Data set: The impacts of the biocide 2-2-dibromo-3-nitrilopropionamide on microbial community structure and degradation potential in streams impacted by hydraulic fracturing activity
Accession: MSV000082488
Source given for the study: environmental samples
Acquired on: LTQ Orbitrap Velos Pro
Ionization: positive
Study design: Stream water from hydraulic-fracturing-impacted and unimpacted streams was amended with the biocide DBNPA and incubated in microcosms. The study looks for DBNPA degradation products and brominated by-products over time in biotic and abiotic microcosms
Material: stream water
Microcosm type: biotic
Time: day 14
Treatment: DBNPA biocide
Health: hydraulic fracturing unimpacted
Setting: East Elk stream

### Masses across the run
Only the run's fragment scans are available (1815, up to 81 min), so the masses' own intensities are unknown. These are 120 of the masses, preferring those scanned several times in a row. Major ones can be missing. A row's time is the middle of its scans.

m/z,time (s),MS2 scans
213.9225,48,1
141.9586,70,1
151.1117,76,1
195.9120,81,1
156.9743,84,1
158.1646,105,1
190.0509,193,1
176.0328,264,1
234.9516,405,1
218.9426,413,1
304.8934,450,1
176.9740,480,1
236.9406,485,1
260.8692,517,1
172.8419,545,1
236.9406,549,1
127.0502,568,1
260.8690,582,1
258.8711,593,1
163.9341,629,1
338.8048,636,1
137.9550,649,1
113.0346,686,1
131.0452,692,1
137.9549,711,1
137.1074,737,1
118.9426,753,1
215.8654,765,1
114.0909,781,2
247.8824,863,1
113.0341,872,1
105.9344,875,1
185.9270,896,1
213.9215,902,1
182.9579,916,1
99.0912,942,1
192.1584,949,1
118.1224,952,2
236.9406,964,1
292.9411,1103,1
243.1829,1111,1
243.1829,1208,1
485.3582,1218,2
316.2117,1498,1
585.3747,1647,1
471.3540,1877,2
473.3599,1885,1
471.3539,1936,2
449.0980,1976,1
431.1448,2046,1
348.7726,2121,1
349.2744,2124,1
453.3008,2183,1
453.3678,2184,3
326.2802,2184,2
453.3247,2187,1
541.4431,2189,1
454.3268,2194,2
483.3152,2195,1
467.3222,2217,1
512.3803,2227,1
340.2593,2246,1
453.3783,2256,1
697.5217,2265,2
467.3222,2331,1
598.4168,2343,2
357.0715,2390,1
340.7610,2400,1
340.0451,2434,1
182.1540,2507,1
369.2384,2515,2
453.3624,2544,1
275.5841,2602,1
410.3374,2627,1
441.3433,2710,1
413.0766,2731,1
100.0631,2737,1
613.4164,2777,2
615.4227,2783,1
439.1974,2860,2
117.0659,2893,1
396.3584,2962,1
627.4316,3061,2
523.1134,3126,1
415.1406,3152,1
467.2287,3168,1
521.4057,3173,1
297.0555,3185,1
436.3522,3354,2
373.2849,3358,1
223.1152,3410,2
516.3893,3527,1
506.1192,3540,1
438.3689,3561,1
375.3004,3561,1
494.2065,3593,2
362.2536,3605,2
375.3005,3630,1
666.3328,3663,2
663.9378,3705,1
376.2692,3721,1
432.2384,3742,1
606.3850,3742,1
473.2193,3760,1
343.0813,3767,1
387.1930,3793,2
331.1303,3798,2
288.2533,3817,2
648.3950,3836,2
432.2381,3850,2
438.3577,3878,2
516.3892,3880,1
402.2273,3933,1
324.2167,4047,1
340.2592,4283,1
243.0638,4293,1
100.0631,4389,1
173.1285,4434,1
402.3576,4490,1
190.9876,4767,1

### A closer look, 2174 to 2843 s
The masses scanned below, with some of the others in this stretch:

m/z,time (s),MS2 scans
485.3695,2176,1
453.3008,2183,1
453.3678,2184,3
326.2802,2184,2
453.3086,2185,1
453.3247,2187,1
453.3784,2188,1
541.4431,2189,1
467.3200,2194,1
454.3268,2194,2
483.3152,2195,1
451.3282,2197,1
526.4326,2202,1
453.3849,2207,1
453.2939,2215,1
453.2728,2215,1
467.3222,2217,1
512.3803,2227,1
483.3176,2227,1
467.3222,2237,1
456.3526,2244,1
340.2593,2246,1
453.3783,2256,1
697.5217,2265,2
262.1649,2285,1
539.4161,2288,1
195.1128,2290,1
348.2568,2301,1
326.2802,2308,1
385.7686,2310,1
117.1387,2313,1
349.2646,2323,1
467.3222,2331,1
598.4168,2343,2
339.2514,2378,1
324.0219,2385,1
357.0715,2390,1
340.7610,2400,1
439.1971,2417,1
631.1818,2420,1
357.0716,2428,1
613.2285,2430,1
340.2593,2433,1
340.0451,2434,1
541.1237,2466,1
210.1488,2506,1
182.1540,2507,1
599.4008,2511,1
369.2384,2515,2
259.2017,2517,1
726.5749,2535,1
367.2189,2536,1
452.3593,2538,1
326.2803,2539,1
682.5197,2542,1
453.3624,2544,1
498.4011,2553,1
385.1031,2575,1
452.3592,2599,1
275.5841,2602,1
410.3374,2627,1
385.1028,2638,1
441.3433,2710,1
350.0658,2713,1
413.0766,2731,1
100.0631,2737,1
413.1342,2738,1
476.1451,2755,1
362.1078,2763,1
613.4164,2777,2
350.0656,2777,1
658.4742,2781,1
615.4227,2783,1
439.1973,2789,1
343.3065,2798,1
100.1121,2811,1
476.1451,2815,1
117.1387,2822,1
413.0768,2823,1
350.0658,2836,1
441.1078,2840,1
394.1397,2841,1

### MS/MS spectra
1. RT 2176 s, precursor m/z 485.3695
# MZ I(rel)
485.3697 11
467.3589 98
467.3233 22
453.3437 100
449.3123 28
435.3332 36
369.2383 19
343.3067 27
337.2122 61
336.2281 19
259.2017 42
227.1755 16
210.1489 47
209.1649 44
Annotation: Likely formula C25H48N4O5 ([M+H]+, ion C25H49N4O5+). Estimated probability 0.97.
Peak formulas, by exact mass:
- 209.1649 C12H21N2O+
- 210.1489 C12H20NO2+
- 227.1755 C12H23N2O2+
- 259.2017 C13H27N2O3+
- 336.2281 C20H32O4+•
- 343.3067 C18H39N4O2+
- 369.2383 C19H33N2O5+
- 435.3332 C24H43N4O3+
- 453.3437 C24H45N4O4+
- 467.3589 C25H47N4O4+
- 485.3697 precursor

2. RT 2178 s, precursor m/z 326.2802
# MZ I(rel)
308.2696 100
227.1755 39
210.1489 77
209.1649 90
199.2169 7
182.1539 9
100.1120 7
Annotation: Ion formula C18H36N3O2+; adduct and structure open. Estimated probability 0.99.
Ranked candidates for C18H35N3O2 [M+H]+:
- O=C1CCCCC(=O)NCCCCCCNCCCCCCN1 (in silico) 14%
- not listed 86%
Peak formulas, by exact mass:
- 100.1120 C6H14N+
- 182.1539 C11H20NO+
- 199.2169 C12H27N2+
- 209.1649 C12H21N2O+
- 210.1489 C12H20NO2+
- 227.1755 C12H23N2O2+
- 308.2696 C18H34N3O+

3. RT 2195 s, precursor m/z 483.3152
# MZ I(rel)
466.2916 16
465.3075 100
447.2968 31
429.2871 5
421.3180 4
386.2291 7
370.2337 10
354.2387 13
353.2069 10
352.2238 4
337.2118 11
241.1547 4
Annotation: Likely formula C24H42N4O6 ([M+H]+, ion C24H43N4O6+). Estimated probability 0.93.
Peak formulas, by exact mass:
- 241.1547 C12H21N2O3+
- 337.2118 C18H29N2O4+
- 352.2238 C18H30N3O4+
- 353.2069 C18H29N2O5+
- 354.2387 C18H32N3O4+
- 370.2337 C18H32N3O5+
- 386.2291 C18H32N3O6+
- 421.3180 C23H41N4O3+
- 429.2871 C24H37N4O3+
- 447.2968 C24H39N4O4+
- 465.3075 C24H41N4O5+
- 466.2916 C24H40N3O6+

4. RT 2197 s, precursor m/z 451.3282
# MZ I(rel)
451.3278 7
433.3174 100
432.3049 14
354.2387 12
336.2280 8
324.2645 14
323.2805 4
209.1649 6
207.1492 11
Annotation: Likely formula C24H42N4O4 ([M+H]+, ion C24H43N4O4+). Estimated probability 0.89. Likely class: Lactams.
Ranked candidates for C24H42N4O4 [M+H]+:
- O=C1CCCCC(=O)NCCCCCCNC(=O)CCCCC(=O)NCCCCC=CN1 (in silico) 17%
- not listed 83%
Peak formulas, by exact mass:
- 207.1492 C12H19N2O+
- 209.1649 C12H21N2O+
- 323.2805 C18H35N4O+
- 324.2645 C18H34N3O2+
- 336.2280 C18H30N3O3+
- 354.2387 C18H32N3O4+
- 433.3174 C24H41N4O3+
- 451.3278 precursor

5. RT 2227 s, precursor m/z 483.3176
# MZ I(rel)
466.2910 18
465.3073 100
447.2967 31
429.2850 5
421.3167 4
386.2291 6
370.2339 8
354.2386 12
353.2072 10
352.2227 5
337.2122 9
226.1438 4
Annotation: Likely formula C24H42N4O6 ([M+H]+, ion C24H43N4O6+). Estimated probability 0.93.
Peak formulas, by exact mass:
- 226.1438 C12H20NO3+
- 337.2122 C18H29N2O4+
- 352.2227 C18H30N3O4+
- 353.2072 C18H29N2O5+
- 354.2386 C18H32N3O4+
- 370.2339 C18H32N3O5+
- 386.2291 C18H32N3O6+
- 421.3167 C23H41N4O3+
- 429.2850 C24H37N4O3+
- 447.2967 C24H39N4O4+
- 465.3073 C24H41N4O5+
- 466.2910 C24H40N3O6+

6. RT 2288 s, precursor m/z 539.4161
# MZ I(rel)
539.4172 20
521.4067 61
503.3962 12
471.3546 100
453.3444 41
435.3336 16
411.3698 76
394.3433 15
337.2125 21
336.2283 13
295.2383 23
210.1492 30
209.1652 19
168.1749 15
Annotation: Likely formula C29H54N4O5 ([M+H]+, ion C29H55N4O5+). Estimated probability 0.92.
Peak formulas, by exact mass:
- 168.1749 C11H22N+
- 209.1652 C12H21N2O+
- 210.1492 C12H20NO2+
- 295.2383 C17H31N2O2+
- 336.2283 C18H30N3O3+
- 337.2125 C18H29N2O4+
- 394.3433 C23H44N3O2+
- 411.3698 C23H47N4O2+
- 435.3336 C24H43N4O3+
- 453.3444 C24H45N4O4+
- 471.3546 C24H47N4O5+
- 503.3962 C29H51N4O3+
- 521.4067 C29H53N4O4+
- 539.4172 precursor

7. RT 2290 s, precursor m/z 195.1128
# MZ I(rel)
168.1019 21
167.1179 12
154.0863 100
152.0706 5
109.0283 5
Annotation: Ion formula C10H15N2O2+; adduct and structure open. Estimated probability 0.99.
Peak formulas, by exact mass:
- 109.0283 C6H5O2+
- 152.0706 C8H10NO2+
- 154.0863 C8H12NO2+
- 167.1179 C9H15N2O+
- 168.1019 C9H14NO2+

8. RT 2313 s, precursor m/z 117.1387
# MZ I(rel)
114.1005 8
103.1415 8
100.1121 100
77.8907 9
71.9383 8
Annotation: Likely formula C6H16N2 ([M+H]+, ion C6H17N2+). Estimated probability 0.98. Likely class: Organonitrogen compounds.
Ranked candidates for C6H16N2 [M+H]+:
- 1,6-Hexanediamine, NCCCCCCN 32%
- 2-propan-2-ylpropane-1,3-diamine, CC(C)C(CN)CN 6%
- N',N'-diethylethane-1,2-diamine, CCN(CC)CCN 4%
- not listed 58%
Peak formulas, by exact mass:
- 100.1121 C6H14N+

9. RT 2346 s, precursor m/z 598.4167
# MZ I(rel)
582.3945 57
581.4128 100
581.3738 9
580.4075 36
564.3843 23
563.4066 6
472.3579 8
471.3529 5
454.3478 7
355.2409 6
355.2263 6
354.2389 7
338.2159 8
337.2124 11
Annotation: Likely formula C30H55N5O7 ([M+H]+, ion C30H56N5O7+). Estimated probability 0.95. Likely class: Fatty Acyls.
Peak formulas, by exact mass:
- 337.2124 C18H29N2O4+
- 354.2389 C18H32N3O4+
- 454.3478 C21H48N3O7+
- 471.3529 C24H47N4O5+
- 580.4075 C30H54N5O6+
- 581.4128 C30H55N5O6+•

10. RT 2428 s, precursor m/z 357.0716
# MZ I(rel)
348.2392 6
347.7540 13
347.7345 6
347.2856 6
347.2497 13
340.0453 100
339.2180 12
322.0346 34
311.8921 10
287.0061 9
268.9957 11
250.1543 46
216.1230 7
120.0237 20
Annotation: Precursor loses NH3 to 340.0453, H2O + NH3 to 322.0346. Formula: undetermined. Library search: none.

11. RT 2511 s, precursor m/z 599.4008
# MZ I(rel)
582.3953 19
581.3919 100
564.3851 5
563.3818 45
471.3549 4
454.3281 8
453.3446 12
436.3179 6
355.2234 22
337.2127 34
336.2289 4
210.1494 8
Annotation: Likely formula C30H54N4O8 ([M+H]+, ion C30H55N4O8+). Estimated probability 0.98.
Ranked candidates for C30H54N4O8 [M+H]+:
- O=C(O)CCCCC(=O)NCCCCCCNC(=O)CCCCC(=O)NCCCCCCNC(=O)CCCCC(=O)O (in silico) 13%
- O=C(O)CCCCCNC(=O)CCCCCNC(=O)CCCCCNC(=O)CCCCCNC(=O)CCCCC(=O)O 5%
- O=C(O)CCCCCNC(=O)CCCCCNC(=O)CCCCC(=O)NCCCCCC(=O)NCCCCCC(=O)O 3%
- not listed 79%
Peak formulas, by exact mass:
- 210.1494 C12H20NO2+
- 336.2289 C18H30N3O3+
- 337.2127 C18H29N2O4+
- 355.2234 C18H31N2O5+
- 436.3179 C24H42N3O4+
- 453.3446 C24H45N4O4+
- 454.3281 C24H44N3O5+
- 471.3549 C24H47N4O5+
- 563.3818 C30H51N4O6+
- 581.3919 C30H53N4O7+

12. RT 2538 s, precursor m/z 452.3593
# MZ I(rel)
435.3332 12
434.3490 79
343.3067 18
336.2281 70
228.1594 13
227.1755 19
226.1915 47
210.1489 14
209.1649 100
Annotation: Likely formula C24H45N5O3 ([M+H]+, ion C24H46N5O3+). Estimated probability 0.76.
Peak formulas, by exact mass:
- 209.1649 C12H21N2O+
- 210.1489 C12H20NO2+
- 226.1915 C12H24N3O+
- 227.1755 C12H23N2O2+
- 228.1594 C12H22NO3+
- 336.2281 C18H30N3O3+
- 343.3067 C18H39N4O2+
- 434.3490 C24H44N5O2+
- 435.3332 C24H43N4O3+

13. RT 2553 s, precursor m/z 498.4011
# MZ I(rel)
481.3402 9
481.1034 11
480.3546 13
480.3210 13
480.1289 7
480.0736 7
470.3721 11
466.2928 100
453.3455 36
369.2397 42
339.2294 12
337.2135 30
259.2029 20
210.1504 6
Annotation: Precursor loses C2H4 to 470.3721, C2H7N to 453.3455. Formula: undetermined. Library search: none.

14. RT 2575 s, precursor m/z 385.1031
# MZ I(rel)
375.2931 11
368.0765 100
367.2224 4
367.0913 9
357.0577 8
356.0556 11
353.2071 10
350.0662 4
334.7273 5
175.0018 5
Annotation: Precursor loses NH3 to 368.0765. Formula candidates: C16H18FN2O8+, score 0.97. The first would be C16H17FN2O8 as [M+H]+. Assuming C16H18FN2O8+: fragments: 368.0765 C16H15FNO8+, 367.0913 C16H16FN2O7+, 350.0662 C16H13FNO7+. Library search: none.

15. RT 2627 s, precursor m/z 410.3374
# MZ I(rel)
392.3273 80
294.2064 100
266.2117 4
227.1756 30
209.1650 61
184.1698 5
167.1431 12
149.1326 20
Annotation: Likely formula C23H43N3O3 ([M+H]+, ion C23H44N3O3+). Estimated probability 0.72.
Ranked candidates for C23H43N3O3 [M+H]+:
- O=C1CCCCCCCCCCNC(=O)CCCCC(=O)NCCCCCCN1 (in silico) 14%
- not listed 86%
Peak formulas, by exact mass:
- 149.1326 C11H17+
- 167.1431 C11H19O+
- 184.1698 C11H22NO+
- 209.1650 C12H21N2O+
- 227.1756 C12H23N2O2+
- 266.2117 C16H28NO2+
- 294.2064 C17H28NO3+
- 392.3273 C23H42N3O2+

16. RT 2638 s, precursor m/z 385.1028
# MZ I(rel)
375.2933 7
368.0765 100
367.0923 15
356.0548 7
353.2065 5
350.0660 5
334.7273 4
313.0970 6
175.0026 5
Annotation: Best ion formula, uncertain: C19H17N2O7+. Estimated probability 0.61.
Ranked candidates for C19H16N2O7 [M+H]+:
- NC(=O)C1=C(O)C2(O)C(=O)c3c(cc4cccc(O)c4c3O)CC2C(N)C1=O 48%
- not listed 52%
Peak formulas, by exact mass:
- 350.0660 C19H12NO6+
- 367.0923 C19H15N2O6+
- 368.0765 C19H14NO7+

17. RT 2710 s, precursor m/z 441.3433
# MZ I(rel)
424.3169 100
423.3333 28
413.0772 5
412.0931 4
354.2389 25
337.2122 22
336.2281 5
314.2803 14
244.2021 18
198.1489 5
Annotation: Likely formula C23H44N4O4 ([M+H]+, ion C23H45N4O4+). Estimated probability 0.99.
Peak formulas, by exact mass:
- 198.1489 C11H20NO2+
- 244.2021 C12H26N3O2+
- 314.2803 C17H36N3O2+
- 354.2389 C18H32N3O4+
- 423.3333 C23H43N4O3+
- 424.3169 C23H42N3O4+

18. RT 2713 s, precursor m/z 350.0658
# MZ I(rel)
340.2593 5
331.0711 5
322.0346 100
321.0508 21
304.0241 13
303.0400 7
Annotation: Precursor loses C2H4 to 322.0346, C2H6O to 304.0241. Formula: undetermined. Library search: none.

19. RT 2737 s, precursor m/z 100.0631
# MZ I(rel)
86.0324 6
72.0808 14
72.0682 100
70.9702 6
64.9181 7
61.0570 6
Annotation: Precursor loses CO to 72.0682. Formula: undetermined. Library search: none.

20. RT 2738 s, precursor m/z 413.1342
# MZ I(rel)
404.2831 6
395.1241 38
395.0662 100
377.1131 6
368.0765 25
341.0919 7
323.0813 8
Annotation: Precursor loses H2O to 395.1241, C2H7N to 368.0765. Formula: undetermined. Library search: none.

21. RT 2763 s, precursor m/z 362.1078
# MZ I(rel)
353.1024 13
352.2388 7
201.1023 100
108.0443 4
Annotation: Formula candidates: C18H21ClN3OS+, score 0.14. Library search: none.

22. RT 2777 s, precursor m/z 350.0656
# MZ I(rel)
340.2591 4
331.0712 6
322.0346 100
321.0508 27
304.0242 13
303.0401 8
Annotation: Precursor loses C2H4 to 322.0346, C2H6O to 304.0242. Formula: undetermined. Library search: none.

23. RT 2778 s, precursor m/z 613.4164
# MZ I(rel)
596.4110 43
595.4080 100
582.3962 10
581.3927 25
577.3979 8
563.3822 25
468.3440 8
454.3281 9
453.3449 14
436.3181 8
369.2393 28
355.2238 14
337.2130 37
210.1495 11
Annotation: Likely formula C31H56N4O8 ([M+H]+, ion C31H57N4O8+). Estimated probability 0.97. Likely class: Fatty Acyls.
Ranked candidates for C31H56N4O8 [M+H]+:
- COC(=O)CCCCC(=O)NCCCCCCNC(=O)CCCCC(=O)NCCCCCCNC(=O)CCCCC(=O)O (in silico) 16%
- not listed 84%
Peak formulas, by exact mass:
- 210.1495 C12H20NO2+
- 337.2130 C18H29N2O4+
- 355.2238 C18H31N2O5+
- 369.2393 C19H33N2O5+
- 454.3281 C24H44N3O5+
- 468.3440 C25H46N3O5+
- 563.3822 C30H51N4O6+
- 577.3979 C31H53N4O6+
- 581.3927 C30H53N4O7+
- 595.4080 C31H55N4O7+

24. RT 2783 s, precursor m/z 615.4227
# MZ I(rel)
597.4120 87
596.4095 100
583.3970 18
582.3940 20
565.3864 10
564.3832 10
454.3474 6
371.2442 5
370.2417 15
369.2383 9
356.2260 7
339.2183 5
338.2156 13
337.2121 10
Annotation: Best ion formula, uncertain: C31H57N4O8+. The selected precursor is its M+2 isotope peak.

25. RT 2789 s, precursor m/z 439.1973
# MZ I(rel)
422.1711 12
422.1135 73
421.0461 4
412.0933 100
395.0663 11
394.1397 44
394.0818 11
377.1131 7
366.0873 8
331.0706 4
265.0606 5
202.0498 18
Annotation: Precursor loses NH3 to 422.1711, C2H7N to 394.1397. Formula: undetermined. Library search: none.

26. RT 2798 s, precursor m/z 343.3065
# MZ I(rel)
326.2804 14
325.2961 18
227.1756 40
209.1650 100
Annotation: Ion formula C18H39N4O2+; adduct and structure open. Some main peaks are unassigned, so the spectrum may be mixed.

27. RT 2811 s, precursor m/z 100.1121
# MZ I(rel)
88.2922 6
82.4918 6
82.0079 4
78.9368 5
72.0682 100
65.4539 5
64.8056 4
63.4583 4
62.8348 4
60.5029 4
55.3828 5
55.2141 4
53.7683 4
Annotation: Ion formula C6H14N+; adduct and structure open. Some main peaks are unassigned, so the spectrum may be mixed.

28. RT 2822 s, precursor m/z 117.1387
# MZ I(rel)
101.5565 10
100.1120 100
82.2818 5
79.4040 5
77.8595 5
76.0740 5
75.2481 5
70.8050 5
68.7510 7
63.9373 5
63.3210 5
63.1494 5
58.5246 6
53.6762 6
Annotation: Likely formula C6H16N2 ([M+H]+, ion C6H17N2+). Estimated probability 0.98. Likely class: Organonitrogen compounds.
Ranked candidates for C6H16N2 [M+H]+:
- 1,6-Hexanediamine, NCCCCCCN 29%
- 2-propan-2-ylpropane-1,3-diamine, CC(C)C(CN)CN 7%
- N',N'-diethylethane-1,2-diamine, CCN(CC)CCN 5%
- not listed 59%
Peak formulas, by exact mass:
- 100.1120 C6H14N+

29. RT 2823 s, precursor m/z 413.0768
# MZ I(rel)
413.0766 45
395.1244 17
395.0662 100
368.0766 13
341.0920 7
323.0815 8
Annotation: Likely formula C23H12N2O6 ([M+H]+, ion C23H13N2O6+). Estimated probability 0.74. Likely class: Isoindoles and derivatives.
Peak formulas, by exact mass:
- 323.0815 C21H11N2O2+
- 341.0920 C21H13N2O3+
- 413.0766 precursor

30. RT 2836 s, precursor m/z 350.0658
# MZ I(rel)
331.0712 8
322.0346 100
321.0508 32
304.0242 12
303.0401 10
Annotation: Best ion formula, uncertain: C19H12NO6+. May be an in-source fragment. Estimated probability 0.58.

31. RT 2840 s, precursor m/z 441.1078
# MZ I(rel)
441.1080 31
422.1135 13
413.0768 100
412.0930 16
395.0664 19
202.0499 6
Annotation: Best ion formula, uncertain: C25H17N2O6+. Estimated probability 0.54.
Ranked candidates for C25H16N2O6 [M+H]+:
- CCOC(=O)c1ccc(N2C(=O)c3ccc(-c4nc5ccccc5c(=O)o4)cc3C2=O)cc1 9%
- CCOC(=O)c1cccc(N2C(=O)c3ccc(-c4nc5ccccc5c(=O)o4)cc3C2=O)c1 (in silico) 4%
- not listed 87%
Peak formulas, by exact mass:
- 202.0499 C11H8NO3+
- 413.0768 C23H13N2O6+
- 441.1080 precursor

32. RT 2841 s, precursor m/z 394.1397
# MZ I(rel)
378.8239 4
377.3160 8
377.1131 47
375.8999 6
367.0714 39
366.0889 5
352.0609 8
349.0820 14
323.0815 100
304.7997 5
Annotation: Best ion formula, uncertain: C21H20N3O5+. Estimated probability 0.55.
Peak formulas, by exact mass:
- 323.0815 C21H11N2O2+
- 349.0820 C19H13N2O5+
- 377.1131 C21H17N2O5+

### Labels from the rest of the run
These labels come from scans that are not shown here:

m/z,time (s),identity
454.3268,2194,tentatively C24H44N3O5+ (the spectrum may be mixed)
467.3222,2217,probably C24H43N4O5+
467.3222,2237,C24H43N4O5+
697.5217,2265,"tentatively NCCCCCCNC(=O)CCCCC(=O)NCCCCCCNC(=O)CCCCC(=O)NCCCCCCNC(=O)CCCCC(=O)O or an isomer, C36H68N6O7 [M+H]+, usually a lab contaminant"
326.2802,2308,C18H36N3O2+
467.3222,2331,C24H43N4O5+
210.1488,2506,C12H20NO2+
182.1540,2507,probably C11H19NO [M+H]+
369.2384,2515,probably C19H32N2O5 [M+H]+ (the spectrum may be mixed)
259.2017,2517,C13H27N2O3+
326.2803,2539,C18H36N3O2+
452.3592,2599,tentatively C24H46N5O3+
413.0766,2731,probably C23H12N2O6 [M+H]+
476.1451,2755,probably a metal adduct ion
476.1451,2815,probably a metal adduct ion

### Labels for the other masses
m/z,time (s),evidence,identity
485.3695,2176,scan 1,probably C25H48N4O5 [M+H]+
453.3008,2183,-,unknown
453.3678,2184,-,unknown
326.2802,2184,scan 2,C18H36N3O2+
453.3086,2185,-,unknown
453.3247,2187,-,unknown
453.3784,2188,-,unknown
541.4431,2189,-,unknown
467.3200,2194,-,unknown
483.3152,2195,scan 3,probably C24H42N4O6 [M+H]+
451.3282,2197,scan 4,probably C24H42N4O4 [M+H]+
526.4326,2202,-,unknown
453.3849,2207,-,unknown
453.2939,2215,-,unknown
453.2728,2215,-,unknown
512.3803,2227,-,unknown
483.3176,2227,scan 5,probably C24H42N4O6 [M+H]+
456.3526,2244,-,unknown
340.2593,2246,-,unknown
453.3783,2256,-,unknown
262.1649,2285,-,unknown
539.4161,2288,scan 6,probably C29H54N4O5 [M+H]+
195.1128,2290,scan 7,C10H15N2O2+
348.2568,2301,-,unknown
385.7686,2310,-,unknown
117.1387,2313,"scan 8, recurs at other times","probably C6H16N2 [M+H]+ (perhaps background, or a peak's tail)"
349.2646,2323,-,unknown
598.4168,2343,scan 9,probably C30H55N5O7 [M+H]+
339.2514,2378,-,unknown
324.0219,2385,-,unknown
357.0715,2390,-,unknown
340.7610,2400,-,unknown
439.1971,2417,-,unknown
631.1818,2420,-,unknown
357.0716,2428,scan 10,unknown
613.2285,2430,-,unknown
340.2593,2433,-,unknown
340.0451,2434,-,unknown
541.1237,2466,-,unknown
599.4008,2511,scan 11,probably C30H54N4O8 [M+H]+
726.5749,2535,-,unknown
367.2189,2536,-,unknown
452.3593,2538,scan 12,probably C24H45N5O3 [M+H]+
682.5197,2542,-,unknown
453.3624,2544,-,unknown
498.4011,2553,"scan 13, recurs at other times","unknown (perhaps background, or a peak's tail)"
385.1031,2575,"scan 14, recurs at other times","unknown (perhaps background, or a peak's tail)"
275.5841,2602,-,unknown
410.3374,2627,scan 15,probably C23H43N3O3 [M+H]+
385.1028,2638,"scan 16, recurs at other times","tentatively C19H17N2O7+ (perhaps background, or a peak's tail)"
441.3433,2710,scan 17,probably C23H44N4O4 [M+H]+
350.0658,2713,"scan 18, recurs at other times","unknown (perhaps background, or a peak's tail)"
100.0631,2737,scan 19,unknown
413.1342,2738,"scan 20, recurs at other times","unknown (perhaps background, or a peak's tail)"
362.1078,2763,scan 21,unknown
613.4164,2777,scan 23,probably C31H56N4O8 [M+H]+
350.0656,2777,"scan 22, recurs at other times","unknown (perhaps background, or a peak's tail)"
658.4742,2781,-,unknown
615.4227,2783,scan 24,perhaps an isotope peak of C31H57N4O8+
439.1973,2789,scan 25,unknown
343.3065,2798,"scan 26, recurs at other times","probably C18H39N4O2+ (the spectrum may be mixed) (perhaps background, or a peak's tail)"
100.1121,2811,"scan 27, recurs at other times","probably C6H14N+ (the spectrum may be mixed) (perhaps background, or a peak's tail)"
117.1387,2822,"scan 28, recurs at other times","probably C6H16N2 [M+H]+ (perhaps background, or a peak's tail)"
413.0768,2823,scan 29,probably C23H12N2O6 [M+H]+
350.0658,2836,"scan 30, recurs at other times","tentatively C19H12NO6+ (perhaps background, or a peak's tail)"
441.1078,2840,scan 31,tentatively C25H17N2O6+
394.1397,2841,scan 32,tentatively C21H20N3O5+